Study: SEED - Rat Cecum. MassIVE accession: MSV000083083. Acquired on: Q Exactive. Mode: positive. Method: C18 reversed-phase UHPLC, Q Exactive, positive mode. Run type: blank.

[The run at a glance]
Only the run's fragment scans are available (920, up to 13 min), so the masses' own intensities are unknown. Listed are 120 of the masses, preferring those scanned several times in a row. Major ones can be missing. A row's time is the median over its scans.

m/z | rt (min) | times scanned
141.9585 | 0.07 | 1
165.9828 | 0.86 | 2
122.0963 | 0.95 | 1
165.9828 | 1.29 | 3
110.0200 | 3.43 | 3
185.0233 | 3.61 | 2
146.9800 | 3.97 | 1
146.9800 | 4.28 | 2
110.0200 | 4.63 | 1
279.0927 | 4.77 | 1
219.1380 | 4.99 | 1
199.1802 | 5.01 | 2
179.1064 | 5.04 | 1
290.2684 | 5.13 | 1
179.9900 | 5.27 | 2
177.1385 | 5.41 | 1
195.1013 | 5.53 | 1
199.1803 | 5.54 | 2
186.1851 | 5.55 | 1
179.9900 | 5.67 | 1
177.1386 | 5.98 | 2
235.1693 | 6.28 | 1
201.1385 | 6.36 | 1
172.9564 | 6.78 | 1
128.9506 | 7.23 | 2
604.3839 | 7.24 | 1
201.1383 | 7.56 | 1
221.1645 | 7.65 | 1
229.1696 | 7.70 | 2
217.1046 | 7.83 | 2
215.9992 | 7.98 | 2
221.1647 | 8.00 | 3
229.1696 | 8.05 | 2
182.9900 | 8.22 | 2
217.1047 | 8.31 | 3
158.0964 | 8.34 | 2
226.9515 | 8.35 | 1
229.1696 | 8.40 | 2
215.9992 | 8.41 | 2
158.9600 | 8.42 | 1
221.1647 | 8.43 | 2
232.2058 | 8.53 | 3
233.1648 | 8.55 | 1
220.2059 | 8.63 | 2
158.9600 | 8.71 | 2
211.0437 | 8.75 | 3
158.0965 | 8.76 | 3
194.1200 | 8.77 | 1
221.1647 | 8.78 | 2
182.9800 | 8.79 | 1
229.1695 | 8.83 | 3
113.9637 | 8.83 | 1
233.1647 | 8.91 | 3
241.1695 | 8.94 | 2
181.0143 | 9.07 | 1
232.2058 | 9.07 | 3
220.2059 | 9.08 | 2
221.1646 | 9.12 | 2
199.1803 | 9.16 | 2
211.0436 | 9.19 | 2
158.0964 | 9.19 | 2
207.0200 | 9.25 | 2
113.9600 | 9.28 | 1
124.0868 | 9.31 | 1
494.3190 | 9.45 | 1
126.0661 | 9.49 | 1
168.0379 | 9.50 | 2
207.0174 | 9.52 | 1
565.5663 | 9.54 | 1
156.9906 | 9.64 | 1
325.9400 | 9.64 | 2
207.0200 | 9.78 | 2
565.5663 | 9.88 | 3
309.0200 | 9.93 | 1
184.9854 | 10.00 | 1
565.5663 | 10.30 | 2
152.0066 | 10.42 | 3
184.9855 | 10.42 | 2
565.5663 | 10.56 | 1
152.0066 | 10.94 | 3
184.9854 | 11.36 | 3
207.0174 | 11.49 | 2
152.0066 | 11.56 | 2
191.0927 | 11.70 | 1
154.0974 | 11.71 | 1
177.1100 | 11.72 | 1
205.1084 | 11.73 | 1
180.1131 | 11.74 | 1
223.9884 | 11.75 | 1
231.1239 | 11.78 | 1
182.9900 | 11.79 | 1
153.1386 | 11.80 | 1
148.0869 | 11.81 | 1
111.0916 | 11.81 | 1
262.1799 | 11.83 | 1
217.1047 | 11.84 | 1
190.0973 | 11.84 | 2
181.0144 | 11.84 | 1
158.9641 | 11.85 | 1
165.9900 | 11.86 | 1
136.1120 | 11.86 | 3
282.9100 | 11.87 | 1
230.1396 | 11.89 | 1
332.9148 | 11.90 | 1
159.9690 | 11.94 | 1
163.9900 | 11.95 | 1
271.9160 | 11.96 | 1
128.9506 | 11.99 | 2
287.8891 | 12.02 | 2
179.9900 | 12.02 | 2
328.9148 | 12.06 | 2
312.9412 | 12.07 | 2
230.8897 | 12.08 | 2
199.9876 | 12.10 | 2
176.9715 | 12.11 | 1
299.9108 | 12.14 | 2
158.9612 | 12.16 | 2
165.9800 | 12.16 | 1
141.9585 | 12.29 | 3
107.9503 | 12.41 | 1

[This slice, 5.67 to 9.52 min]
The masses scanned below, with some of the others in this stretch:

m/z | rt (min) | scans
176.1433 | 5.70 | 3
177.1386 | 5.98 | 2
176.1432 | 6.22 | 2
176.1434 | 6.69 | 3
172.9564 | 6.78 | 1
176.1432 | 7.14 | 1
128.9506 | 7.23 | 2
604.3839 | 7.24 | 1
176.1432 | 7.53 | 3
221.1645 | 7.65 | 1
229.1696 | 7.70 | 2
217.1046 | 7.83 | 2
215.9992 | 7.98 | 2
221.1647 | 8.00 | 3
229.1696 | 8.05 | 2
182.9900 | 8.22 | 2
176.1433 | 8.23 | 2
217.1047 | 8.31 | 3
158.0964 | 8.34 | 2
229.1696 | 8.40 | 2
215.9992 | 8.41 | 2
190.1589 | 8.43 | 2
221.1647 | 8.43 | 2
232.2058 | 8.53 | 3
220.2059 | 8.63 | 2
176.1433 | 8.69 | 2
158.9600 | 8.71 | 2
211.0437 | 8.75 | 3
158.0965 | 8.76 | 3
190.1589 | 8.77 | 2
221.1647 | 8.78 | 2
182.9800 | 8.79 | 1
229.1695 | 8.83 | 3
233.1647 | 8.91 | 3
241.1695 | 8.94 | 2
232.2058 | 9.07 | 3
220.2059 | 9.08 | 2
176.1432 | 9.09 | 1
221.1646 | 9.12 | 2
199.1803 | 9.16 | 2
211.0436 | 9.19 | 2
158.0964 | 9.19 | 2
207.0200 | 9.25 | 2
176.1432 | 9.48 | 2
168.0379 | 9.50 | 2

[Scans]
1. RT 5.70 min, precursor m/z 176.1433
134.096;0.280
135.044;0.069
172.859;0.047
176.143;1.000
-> The ion is C12H18N+.
Peak formulas, by exact mass: 176.143 C12H18N+ (precursor); 134.096 C9H12N+ (C3H6 lost)

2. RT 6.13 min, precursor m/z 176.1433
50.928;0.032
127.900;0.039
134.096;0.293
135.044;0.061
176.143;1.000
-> The ion is C12H18N+.
Peak formulas, by exact mass: 176.143 C12H18N+ (precursor); 134.096 C9H12N+ (C3H6 lost)

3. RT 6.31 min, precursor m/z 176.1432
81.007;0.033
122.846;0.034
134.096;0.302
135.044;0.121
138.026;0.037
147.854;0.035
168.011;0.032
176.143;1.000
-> The ion is C12H18N+.
Peak formulas, by exact mass: 176.143 C12H18N+ (precursor); 134.096 C9H12N+ (C3H6 lost)

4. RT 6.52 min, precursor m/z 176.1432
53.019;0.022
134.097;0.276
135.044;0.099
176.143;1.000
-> The ion is C12H18N+.
Peak formulas, by exact mass: 176.143 C12H18N+ (precursor); 134.097 C9H12N+ (C3H6 lost)

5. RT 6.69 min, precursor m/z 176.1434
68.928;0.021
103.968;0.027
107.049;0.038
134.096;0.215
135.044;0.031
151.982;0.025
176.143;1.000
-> The ion is C12H18N+.
Peak formulas, by exact mass: 176.143 C12H18N+ (precursor); 134.096 C9H12N+ (C3H6 lost)

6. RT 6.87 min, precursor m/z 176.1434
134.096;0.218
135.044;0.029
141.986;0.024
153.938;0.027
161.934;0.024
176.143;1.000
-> The ion is C12H18N+.
Peak formulas, by exact mass: 176.143 C12H18N+ (precursor); 134.096 C9H12N+ (C3H6 lost)

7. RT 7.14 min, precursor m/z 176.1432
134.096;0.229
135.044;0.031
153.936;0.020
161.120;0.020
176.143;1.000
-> The ion is C12H18N+.
Peak formulas, by exact mass: 176.143 C12H18N+ (precursor); 134.096 C9H12N+ (C3H6 lost)

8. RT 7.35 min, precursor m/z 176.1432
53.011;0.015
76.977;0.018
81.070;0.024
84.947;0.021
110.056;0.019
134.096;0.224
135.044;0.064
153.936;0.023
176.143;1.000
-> The ion is C12H18N+.
Peak formulas, by exact mass: 176.143 C12H18N+ (precursor); 134.096 C9H12N+ (C3H6 lost); 81.070 C6H9+ (C6H9N lost)

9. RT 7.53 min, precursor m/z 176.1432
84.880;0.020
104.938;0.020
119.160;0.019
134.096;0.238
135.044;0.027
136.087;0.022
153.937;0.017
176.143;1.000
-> The ion is C12H18N+.
Peak formulas, by exact mass: 176.143 C12H18N+ (precursor); 134.096 C9H12N+ (C3H6 lost)

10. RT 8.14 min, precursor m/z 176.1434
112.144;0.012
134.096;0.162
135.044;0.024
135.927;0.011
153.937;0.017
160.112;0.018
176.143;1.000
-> The ion is C12H18N+.
Peak formulas, by exact mass: 176.143 C12H18N+ (precursor); 160.112 C11H14N+ (CH4 lost); 134.096 C9H12N+ (C3H6 lost)

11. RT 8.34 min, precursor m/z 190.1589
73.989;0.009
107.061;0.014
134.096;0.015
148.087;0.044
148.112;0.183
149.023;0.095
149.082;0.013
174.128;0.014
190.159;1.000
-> The ion is C13H20N+.
Peak formulas, by exact mass: 190.159 C13H20N+ (precursor); 174.128 C12H16N+ (CH4 lost); 148.112 C10H14N+ (C3H6 lost); 134.096 C9H12N+ (C4H8 lost)

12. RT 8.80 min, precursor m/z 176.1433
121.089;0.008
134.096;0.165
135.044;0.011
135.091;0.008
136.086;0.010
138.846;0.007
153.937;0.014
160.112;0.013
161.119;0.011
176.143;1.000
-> The ion is C12H18N+.
Peak formulas, by exact mass: 176.143 C12H18N+ (precursor); 160.112 C11H14N+ (CH4 lost); 134.096 C9H12N+ (C3H6 lost)

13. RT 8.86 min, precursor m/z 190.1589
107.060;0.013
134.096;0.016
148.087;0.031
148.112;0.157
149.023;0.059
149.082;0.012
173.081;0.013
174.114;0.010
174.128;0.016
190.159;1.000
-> The ion is C13H20N+.
Peak formulas, by exact mass: 190.159 C13H20N+ (precursor); 174.128 C12H16N+ (CH4 lost); 148.112 C10H14N+ (C3H6 lost); 134.096 C9H12N+ (C4H8 lost)

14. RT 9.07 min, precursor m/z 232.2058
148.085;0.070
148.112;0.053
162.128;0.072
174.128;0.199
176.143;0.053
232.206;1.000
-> The ion is C16H26N+.
Peak formulas, by exact mass: 232.206 C16H26N+ (precursor); 176.143 C12H18N+ (C4H8 lost); 174.128 C12H16N+ (C4H10 lost); 162.128 C11H16N+ (C5H10 lost); 148.112 C10H14N+ (C6H12 lost)

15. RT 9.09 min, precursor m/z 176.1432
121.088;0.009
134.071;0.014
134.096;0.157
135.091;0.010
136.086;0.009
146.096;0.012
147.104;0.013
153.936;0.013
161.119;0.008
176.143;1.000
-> The ion is C12H18N+.
Peak formulas, by exact mass: 176.143 C12H18N+ (precursor); 146.096 C10H12N+ (C2H6 lost); 134.096 C9H12N+ (C3H6 lost)

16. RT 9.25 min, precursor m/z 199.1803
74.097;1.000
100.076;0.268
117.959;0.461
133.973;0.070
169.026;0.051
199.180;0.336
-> Likely formula C11H22N2O ([M+H]+, ion C11H23N2O+). Class: Organic carbonic acids and derivatives.
Chance of each structure for C11H22N2O [M+H]+: 0.29 3-cyclohexyl-1,1-diethylurea, CCN(CC)C(=O)NC1CCCCC1; 0.71 none of these
Peak formulas, by exact mass: 199.180 C11H23N2O+ (precursor); 100.076 C5H10NO+ (C6H13N lost); 74.097 C4H12N+

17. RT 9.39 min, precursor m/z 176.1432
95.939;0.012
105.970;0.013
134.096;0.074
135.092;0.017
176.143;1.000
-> The ion is C12H18N+.
Peak formulas, by exact mass: 176.143 C12H18N+ (precursor); 134.096 C9H12N+ (C3H6 lost)

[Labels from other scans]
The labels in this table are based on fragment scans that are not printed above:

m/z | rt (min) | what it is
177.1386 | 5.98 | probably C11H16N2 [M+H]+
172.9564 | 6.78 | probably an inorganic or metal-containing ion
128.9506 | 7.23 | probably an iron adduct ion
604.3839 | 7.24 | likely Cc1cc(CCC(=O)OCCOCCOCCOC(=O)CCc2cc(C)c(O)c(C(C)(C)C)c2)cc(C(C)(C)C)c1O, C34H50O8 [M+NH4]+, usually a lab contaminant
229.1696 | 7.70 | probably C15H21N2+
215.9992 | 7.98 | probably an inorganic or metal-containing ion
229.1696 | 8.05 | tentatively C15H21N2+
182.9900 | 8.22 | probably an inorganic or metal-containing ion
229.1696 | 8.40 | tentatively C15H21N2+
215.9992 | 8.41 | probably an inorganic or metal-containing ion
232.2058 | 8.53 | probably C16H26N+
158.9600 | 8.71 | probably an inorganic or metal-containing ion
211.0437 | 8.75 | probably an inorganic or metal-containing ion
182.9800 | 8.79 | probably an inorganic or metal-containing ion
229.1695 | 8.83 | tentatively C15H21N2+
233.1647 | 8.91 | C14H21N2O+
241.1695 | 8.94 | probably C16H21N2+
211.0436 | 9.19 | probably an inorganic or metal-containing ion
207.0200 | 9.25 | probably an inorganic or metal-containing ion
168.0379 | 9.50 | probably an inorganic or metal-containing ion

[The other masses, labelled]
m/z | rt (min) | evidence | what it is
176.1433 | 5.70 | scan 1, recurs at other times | C12H18N+ (perhaps background, or a peak's tail)
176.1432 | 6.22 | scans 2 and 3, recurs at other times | C12H18N+ (perhaps background, or a peak's tail)
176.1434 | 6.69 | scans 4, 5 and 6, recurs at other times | C12H18N+ (perhaps background, or a peak's tail)
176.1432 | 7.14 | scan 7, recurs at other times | C12H18N+ (perhaps background, or a peak's tail)
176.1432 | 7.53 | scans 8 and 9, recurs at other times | C12H18N+ (perhaps background, or a peak's tail)
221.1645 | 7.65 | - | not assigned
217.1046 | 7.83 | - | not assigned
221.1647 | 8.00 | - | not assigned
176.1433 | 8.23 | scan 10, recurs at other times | C12H18N+ (perhaps background, or a peak's tail)
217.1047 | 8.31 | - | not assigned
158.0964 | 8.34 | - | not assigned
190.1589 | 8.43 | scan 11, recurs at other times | C13H20N+ (perhaps background, or a peak's tail)
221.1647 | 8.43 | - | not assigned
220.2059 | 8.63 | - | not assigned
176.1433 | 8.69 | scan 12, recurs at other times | C12H18N+ (perhaps background, or a peak's tail)
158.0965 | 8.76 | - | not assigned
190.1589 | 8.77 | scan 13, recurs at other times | C13H20N+ (perhaps background, or a peak's tail)
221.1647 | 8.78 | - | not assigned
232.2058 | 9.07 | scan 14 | C16H26N+
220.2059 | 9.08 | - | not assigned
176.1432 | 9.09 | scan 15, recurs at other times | C12H18N+ (perhaps background, or a peak's tail)
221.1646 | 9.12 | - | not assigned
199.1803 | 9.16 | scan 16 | probably C11H22N2O [M+H]+
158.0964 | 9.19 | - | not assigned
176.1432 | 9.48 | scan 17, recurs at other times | C12H18N+ (perhaps background, or a peak's tail)